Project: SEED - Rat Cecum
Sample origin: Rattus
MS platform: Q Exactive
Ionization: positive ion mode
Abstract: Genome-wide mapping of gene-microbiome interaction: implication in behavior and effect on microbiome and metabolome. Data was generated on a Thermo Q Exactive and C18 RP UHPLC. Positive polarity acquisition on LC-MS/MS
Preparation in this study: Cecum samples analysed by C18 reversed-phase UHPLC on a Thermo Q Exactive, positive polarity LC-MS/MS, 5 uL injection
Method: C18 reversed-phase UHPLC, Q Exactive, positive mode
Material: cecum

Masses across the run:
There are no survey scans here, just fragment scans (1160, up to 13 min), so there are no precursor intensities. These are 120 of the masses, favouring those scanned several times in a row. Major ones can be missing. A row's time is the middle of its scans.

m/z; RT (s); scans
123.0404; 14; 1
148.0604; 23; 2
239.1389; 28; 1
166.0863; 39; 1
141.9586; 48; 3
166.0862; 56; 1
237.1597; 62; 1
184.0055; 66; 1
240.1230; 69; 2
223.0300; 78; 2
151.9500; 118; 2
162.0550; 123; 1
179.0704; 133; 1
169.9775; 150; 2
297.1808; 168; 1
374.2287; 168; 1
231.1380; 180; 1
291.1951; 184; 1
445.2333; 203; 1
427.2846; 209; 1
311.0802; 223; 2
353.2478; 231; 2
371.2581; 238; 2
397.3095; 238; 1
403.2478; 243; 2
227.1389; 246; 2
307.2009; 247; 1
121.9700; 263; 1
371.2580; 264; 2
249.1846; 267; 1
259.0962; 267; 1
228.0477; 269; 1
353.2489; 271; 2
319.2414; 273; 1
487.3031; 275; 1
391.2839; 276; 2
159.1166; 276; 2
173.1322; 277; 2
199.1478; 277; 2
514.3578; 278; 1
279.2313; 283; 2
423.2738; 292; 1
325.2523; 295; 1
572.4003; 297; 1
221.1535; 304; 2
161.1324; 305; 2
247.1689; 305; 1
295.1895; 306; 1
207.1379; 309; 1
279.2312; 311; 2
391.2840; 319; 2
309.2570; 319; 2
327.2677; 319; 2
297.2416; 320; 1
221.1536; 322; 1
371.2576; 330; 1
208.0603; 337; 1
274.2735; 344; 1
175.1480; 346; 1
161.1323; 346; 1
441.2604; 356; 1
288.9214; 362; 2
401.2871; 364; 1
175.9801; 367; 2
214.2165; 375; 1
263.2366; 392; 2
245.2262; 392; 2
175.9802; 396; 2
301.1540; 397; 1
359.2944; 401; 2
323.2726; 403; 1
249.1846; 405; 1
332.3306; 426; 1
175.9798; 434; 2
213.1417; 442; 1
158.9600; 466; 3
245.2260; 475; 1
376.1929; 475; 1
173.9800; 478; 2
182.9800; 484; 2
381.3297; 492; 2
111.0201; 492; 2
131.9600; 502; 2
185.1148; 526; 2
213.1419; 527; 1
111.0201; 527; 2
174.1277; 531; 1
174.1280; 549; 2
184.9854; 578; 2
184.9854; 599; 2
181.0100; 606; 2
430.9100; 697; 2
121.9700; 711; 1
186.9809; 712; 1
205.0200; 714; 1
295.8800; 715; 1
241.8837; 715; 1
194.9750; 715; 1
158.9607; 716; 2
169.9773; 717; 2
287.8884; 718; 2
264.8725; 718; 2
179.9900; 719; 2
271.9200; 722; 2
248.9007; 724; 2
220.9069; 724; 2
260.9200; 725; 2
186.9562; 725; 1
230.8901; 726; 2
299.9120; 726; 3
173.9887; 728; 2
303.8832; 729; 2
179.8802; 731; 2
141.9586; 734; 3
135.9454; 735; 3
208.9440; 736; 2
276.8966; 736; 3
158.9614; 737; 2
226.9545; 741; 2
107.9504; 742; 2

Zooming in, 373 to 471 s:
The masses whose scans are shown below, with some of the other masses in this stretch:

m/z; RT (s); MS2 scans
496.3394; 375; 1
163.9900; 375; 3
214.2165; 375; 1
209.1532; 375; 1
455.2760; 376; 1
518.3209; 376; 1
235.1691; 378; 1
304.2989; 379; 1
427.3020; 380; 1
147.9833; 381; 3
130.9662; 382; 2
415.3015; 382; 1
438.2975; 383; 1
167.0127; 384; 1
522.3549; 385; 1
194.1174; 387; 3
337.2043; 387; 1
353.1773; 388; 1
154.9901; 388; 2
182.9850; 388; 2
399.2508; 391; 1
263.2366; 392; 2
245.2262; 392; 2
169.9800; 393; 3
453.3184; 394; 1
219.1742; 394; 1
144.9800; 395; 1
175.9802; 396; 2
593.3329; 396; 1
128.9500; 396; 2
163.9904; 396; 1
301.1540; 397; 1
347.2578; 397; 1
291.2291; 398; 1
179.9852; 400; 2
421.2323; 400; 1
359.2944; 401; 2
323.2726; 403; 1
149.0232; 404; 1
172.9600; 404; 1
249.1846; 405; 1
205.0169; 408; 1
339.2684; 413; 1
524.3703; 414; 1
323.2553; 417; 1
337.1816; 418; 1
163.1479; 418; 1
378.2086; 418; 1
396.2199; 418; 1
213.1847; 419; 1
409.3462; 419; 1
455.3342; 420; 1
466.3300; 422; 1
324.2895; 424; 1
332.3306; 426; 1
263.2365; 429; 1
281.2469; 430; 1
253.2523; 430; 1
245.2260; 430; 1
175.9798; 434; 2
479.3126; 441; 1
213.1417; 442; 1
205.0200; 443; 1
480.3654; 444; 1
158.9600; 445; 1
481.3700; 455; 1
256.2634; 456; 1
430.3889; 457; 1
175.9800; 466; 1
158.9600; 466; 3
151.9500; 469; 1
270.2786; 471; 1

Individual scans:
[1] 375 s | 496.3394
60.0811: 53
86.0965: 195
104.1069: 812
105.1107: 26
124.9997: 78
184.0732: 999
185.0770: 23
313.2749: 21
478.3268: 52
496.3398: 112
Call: [M+H]+ of LPC 16:0, C24H50NO7P (rule-based lipid annotation). Branching and the place of the chain on the backbone are not determined.
Assigned peaks:
  60.0811 = C3H10N+
  86.0965 = C5H12N+
  104.1069 = C5H14NO+
  124.9997 = C2H6O4P+
  184.0732 = C5H15NO4P+
  496.3398 = precursor

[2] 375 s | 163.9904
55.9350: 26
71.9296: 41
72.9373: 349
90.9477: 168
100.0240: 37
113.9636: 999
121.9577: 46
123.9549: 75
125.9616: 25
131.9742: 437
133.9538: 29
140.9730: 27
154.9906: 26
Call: Likely inorganic or metal-containing ion.

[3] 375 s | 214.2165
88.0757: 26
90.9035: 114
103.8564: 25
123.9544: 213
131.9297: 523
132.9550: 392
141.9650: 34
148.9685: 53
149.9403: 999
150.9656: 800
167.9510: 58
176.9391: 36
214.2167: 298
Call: Likely inorganic or metal-containing ion.

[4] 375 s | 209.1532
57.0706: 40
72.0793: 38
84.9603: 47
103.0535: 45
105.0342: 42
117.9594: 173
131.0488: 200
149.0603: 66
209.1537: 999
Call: Tentative composition C13H21O2+. This scan alone may not settle the call.

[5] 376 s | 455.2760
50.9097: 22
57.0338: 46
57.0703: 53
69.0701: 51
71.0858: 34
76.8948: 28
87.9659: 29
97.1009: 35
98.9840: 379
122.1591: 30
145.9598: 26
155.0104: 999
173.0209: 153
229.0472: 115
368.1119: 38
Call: Tentatively the lipid LPG O-15:1 (C21H43O8P, [M+H]+).
Assigned peaks:
  57.0338 = C3H5O+
  57.0703 = C4H9+
  69.0701 = C5H9+
  98.9840 = H4O4P+
  155.0104 = C3H8O5P+
  173.0209 = C3H10O6P+
  229.0472 = C6H14O7P+

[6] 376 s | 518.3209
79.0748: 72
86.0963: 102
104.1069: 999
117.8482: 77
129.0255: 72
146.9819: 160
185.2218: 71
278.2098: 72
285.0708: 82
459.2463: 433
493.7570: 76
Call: Comes out with scan 1, and together they fit one molecule, C24H50NO7P, as [M+H]+ there and [M+Na]+ here. Probably LPC 16:0, C24H50NO7P, as [M+Na]+.
Assigned peaks:
  86.0963 = C5H12N+
  104.1069 = C5H14NO+
  146.9819 = C2H5NaO4P+
  278.2098 = C15H29NNaO2+
  459.2463 = C21H41NaO7P+

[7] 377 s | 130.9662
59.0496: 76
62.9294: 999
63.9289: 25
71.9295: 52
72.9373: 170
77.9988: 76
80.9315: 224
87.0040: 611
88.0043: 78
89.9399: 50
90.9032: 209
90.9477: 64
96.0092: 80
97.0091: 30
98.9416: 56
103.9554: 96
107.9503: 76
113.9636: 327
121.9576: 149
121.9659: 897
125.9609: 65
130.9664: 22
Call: Likely inorganic or metal-containing ion.

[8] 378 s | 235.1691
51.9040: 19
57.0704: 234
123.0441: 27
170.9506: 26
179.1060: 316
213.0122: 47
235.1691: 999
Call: [M+H]+ of C15H22O2, probably 3,5-Ditert-butyl-4-hydroxybenzaldehyde, CC(C)(C)c1cc(C=O)cc(C(C)(C)C)c1O.
Candidates for C15H22O2 [M+H]+, with the chance of each:
  3,5-Ditert-butyl-4-hydroxybenzaldehyde, CC(C)(C)c1cc(C=O)cc(C(C)(C)C)c1O: 88%
  3,5-Di-tert-butylsalicylaldehyde, CC(C)(C)c1cc(C=O)c(O)c(C(C)(C)C)c1: 6%
  not listed: 6%
Assigned peaks:
  57.0704 = C4H9+ (*C(C)(C)C)
  123.0441 = C7H7O2+
  179.1060 = C11H15O2+ (*c1cc(C=O)cc(C(C)(C)C)c1O)
  235.1691 = precursor

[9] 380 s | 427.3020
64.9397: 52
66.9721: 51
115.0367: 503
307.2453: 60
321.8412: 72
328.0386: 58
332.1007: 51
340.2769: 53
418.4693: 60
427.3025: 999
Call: C22H44NaO6+; most likely C22H44O6 as [M+Na]+. No structure assigned. This scan alone may not settle the call.
Assigned peaks:
  115.0367 = C3H8NaO3+
  427.3025 = precursor

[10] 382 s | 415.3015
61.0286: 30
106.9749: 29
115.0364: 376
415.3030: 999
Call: Tentative composition C21H44NaO6+. This scan alone may not settle the call.
Assigned peaks:
  61.0286 = C2H5O2+
  115.0364 = C3H8NaO3+
  415.3030 = precursor

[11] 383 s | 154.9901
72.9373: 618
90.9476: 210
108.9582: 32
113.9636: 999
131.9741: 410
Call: Likely inorganic or metal-containing ion.

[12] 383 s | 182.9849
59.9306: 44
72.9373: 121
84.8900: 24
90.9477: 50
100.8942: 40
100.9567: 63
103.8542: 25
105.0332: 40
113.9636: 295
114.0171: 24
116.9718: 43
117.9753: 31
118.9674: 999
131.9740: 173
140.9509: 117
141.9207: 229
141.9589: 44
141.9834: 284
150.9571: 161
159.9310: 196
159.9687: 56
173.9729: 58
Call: Likely inorganic or metal-containing ion.

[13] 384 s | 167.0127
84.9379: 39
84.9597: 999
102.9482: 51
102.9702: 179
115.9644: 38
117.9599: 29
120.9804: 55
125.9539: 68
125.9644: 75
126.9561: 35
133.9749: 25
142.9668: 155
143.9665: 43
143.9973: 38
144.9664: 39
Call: Likely inorganic or metal-containing ion.

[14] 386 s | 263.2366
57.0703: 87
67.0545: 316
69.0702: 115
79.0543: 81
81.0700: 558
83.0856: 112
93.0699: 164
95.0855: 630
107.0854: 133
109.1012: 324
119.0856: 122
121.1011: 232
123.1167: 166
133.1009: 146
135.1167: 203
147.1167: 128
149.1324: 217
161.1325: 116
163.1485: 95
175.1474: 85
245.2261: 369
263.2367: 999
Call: Composition C18H31O+; not identified further. Class: Fatty Acyls.
Assigned peaks:
  57.0703 = C4H9+
  67.0545 = C5H7+
  69.0702 = C5H9+
  79.0543 = C6H7+
  81.0700 = C6H9+
  83.0856 = C6H11+
  93.0699 = C7H9+
  95.0855 = C7H11+
  107.0854 = C8H11+
  109.1012 = C8H13+
  119.0856 = C9H11+
  121.1011 = C9H13+
  123.1167 = C9H15+
  133.1009 = C10H13+
  135.1167 = C10H15+
  147.1167 = C11H15+
  149.1324 = C11H17+
  161.1325 = C12H17+
  163.1485 = C12H19+
  175.1474 = C13H19+
  245.2261 = C18H29+
  263.2367 = precursor

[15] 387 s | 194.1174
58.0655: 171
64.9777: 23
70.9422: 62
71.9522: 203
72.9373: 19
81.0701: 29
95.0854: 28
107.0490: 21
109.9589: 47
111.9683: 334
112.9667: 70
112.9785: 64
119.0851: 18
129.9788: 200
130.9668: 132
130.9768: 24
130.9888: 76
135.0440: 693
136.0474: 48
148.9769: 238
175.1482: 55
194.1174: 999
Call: C11H16NO2+; most likely C11H16NO2 as [M]+. No structure assigned.

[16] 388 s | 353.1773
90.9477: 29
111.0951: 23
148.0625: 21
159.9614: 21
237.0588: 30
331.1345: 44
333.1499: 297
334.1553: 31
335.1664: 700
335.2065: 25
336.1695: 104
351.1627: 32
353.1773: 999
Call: Tentative composition C20H22FN4O+. This scan alone may not settle the call.
Assigned peaks:
  335.1664 = C20H20FN4+
  353.1773 = precursor

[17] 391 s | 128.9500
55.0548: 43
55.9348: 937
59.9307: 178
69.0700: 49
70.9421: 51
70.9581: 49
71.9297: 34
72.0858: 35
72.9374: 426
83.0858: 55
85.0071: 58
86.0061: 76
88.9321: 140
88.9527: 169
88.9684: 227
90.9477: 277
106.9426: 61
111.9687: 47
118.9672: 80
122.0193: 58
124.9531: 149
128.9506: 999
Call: Likely inorganic or metal-containing ion.

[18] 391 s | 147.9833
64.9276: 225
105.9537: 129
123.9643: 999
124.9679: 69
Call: Likely inorganic or metal-containing ion.

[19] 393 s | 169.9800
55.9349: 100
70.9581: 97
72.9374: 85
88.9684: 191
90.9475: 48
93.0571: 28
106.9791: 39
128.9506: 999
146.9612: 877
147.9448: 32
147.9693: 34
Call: Likely inorganic or metal-containing ion.

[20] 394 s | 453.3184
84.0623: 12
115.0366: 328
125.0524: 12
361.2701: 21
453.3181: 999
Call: Tentative composition C24H46NaO6+.
Candidates for C24H46O6 [M+Na]+, with the chance of each:
  Sorbitan stearate, CCCCCCCCCCCCCCCCCC(=O)OCC(O)C1OCC(O)C1O: 11%
  not listed: 89%
Assigned peaks:
  115.0366 = C3H8NaO3+
  361.2701 = C21H38NaO3+
  453.3181 = precursor

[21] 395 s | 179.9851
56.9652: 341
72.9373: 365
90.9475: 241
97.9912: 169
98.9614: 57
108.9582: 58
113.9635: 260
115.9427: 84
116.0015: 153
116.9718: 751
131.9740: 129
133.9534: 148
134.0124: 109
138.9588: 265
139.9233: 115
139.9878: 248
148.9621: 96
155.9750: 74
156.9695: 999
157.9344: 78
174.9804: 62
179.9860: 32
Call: Reads as iron adduct ion (FeC5H6N3O+).

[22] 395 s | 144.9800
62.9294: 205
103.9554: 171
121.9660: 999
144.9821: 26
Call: Likely inorganic or metal-containing ion. This scan alone may not settle the call.

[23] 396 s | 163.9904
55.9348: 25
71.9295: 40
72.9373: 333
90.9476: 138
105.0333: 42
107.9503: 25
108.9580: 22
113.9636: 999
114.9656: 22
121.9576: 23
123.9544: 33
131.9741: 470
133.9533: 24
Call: Likely inorganic or metal-containing ion.

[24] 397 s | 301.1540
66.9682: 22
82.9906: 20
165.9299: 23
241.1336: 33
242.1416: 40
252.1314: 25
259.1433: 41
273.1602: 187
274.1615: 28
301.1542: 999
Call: C17H21N2O3+; most likely C17H20N2O3 as [M+H]+. No structure assigned. This scan alone may not settle the call.
Assigned peaks:
  241.1336 = C15H17N2O+
  242.1416 = C15H18N2O+•
  259.1433 = C15H19N2O2+
  273.1602 = C16H21N2O2+
  301.1542 = precursor

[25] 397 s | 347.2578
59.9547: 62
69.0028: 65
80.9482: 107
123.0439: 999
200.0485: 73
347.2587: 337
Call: Composition C22H35O3+; not identified further.
Assigned peaks:
  123.0439 = C7H7O2+
  347.2587 = precursor

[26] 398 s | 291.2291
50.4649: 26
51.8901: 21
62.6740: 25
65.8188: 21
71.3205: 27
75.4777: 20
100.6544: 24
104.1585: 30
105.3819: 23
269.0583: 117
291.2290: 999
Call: Tentative composition C17H32NaO2+. Another ion of the same compound would help confirm this.

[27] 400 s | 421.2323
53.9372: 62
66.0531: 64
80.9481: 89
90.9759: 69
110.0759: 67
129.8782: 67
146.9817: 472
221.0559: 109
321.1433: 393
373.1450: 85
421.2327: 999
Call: [M+Na]+ of C18H39O7P; probably Tri(butoxyethyl)phosphate, CCCCOCCOP(=O)(OCCOCCCC)OCCOCCCC or a near isomer. This scan alone may not settle the call.
Candidates for C18H39O7P [M+Na]+, with the chance of each:
  Tri(butoxyethyl)phosphate, CCCCOCCOP(=O)(OCCOCCCC)OCCOCCCC: 48%
  2-[2-(2-dodecoxyethoxy)ethoxy]ethyl dihydrogen phosphate, CCCCCCCCCCCCOCCOCCOCCOP(=O)(O)O: 4%
  not listed: 48%
Assigned peaks:
  146.9817 = C2H5NaO4P+
  321.1433 = C12H27NaO6P+
  421.2327 = precursor

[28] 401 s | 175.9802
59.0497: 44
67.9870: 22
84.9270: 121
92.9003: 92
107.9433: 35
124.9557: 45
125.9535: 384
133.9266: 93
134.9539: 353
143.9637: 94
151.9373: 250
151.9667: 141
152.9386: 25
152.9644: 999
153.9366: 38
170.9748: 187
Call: Likely inorganic or metal-containing ion.

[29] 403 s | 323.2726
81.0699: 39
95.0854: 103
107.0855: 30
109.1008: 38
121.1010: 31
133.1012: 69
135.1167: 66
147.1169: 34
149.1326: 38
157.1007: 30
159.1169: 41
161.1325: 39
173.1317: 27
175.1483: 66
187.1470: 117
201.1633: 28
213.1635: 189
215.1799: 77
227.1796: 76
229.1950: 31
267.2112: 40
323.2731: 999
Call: Tentative composition C24H35+.
Assigned peaks:
  81.0699 = C6H9+
  95.0854 = C7H11+
  107.0855 = C8H11+
  109.1008 = C8H13+
  121.1010 = C9H13+
  133.1012 = C10H13+
  135.1167 = C10H15+
  147.1169 = C11H15+
  149.1326 = C11H17+
  157.1007 = C12H13+
  159.1169 = C12H15+
  161.1325 = C12H17+
  173.1317 = C13H17+
  175.1483 = C13H19+
  187.1470 = C14H19+
  201.1633 = C15H21+
  213.1635 = C16H21+
  215.1799 = C16H23+
  227.1796 = C17H23+
  229.1950 = C17H25+
  267.2112 = C20H27+
  323.2731 = precursor

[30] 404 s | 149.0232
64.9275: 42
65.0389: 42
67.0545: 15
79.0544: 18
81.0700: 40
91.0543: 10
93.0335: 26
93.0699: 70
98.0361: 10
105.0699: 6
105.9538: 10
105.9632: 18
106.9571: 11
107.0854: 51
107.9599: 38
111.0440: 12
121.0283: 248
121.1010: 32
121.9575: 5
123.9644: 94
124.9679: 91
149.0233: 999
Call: Composition C8H5O3+; not identified further.

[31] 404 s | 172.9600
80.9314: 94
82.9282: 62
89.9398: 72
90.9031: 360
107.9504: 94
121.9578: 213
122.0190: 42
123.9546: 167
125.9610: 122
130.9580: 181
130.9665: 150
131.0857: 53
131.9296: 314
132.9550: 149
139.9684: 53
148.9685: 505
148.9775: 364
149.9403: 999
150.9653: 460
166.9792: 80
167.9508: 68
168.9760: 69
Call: Likely inorganic or metal-containing ion.

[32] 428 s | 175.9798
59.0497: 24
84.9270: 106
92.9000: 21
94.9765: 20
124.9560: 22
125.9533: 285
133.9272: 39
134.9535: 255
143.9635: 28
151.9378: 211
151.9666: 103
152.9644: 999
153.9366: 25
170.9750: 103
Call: Likely inorganic or metal-containing ion.

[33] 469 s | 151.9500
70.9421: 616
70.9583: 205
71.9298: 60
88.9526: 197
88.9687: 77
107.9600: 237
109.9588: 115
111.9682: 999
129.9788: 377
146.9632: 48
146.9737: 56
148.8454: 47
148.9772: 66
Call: Likely inorganic or metal-containing ion.

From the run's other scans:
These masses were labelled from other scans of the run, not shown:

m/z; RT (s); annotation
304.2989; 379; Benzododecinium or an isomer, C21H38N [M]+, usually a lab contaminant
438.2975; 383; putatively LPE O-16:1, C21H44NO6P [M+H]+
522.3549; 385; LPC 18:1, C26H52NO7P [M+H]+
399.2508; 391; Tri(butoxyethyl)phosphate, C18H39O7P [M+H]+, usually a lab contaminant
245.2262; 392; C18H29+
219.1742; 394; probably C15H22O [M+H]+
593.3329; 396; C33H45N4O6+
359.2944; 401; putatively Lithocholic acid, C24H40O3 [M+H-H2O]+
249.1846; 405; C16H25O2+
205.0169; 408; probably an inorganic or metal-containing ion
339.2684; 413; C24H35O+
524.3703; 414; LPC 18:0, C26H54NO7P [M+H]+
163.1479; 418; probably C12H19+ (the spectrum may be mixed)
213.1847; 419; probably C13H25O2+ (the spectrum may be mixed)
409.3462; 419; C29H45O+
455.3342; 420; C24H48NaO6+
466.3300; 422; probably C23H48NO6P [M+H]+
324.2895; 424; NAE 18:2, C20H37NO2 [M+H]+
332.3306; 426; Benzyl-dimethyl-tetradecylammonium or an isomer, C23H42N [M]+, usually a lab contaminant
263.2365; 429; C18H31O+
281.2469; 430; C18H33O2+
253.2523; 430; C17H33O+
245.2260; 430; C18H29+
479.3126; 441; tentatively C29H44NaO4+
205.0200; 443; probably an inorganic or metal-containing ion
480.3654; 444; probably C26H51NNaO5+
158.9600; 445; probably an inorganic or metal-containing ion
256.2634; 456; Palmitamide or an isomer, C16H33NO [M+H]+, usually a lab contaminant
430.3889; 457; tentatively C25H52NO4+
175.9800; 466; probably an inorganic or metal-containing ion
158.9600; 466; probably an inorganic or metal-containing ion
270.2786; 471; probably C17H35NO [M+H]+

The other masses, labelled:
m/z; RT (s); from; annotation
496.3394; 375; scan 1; LPC 16:0, C24H50NO7P [M+H]+
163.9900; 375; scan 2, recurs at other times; probably an inorganic or metal-containing ion (perhaps background, or a peak's tail)
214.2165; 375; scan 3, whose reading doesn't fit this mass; unknown
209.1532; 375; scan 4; tentatively C13H21O2+
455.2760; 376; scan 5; tentatively LPG O-15:1, C21H43O8P [M+H]+
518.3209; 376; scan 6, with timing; probably [M+Na]+ of the molecule that gives 496.3394 (LPC 16:0)
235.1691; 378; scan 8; likely 3,5-Ditert-butyl-4-hydroxybenzaldehyde, C15H22O2 [M+H]+, usually a lab contaminant
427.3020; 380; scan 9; probably C22H44O6 [M+Na]+
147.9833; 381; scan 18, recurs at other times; probably an inorganic or metal-containing ion (perhaps background, or a peak's tail)
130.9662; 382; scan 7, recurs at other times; probably an inorganic or metal-containing ion (perhaps background, or a peak's tail)
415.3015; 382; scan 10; tentatively C21H44NaO6+
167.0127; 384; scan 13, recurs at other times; probably an inorganic or metal-containing ion (perhaps background, or a peak's tail)
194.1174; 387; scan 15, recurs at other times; probably C11H16NO2 [M]+ (perhaps background, or a peak's tail)
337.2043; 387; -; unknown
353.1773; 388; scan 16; tentatively C20H22FN4O+
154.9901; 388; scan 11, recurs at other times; probably an inorganic or metal-containing ion (perhaps background, or a peak's tail)
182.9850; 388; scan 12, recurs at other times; probably an inorganic or metal-containing ion (perhaps background, or a peak's tail)
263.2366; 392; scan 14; C18H31O+
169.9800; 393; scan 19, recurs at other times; probably an inorganic or metal-containing ion (perhaps background, or a peak's tail)
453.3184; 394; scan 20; tentatively C24H46NaO6+
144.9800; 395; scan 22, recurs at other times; probably an inorganic or metal-containing ion (perhaps background, or a peak's tail)
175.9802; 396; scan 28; probably an inorganic or metal-containing ion
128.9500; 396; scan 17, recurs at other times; probably an inorganic or metal-containing ion (perhaps background, or a peak's tail)
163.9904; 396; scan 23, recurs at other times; probably an inorganic or metal-containing ion (perhaps background, or a peak's tail)
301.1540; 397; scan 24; probably C17H20N2O3 [M+H]+
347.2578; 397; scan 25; C22H35O3+
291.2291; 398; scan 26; tentatively C17H32NaO2+
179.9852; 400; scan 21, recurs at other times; probably an iron adduct ion (perhaps background, or a peak's tail)
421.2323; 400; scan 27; likely Tri(butoxyethyl)phosphate or an isomer, C18H39O7P [M+Na]+, usually a lab contaminant
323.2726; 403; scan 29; tentatively C24H35+
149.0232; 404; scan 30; probably C8H5O3+
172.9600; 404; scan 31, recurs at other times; probably an inorganic or metal-containing ion (perhaps background, or a peak's tail)
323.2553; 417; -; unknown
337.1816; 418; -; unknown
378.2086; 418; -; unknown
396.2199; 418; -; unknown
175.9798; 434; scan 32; probably an inorganic or metal-containing ion
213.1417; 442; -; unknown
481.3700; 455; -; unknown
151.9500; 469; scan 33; probably an inorganic or metal-containing ion

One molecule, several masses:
- At 375 s, 2 masses probably come from one molecule, LPC 16:0 (C24H50NO7P): 496.3394 [M+H]+ and 518.3209 [M+Na]+.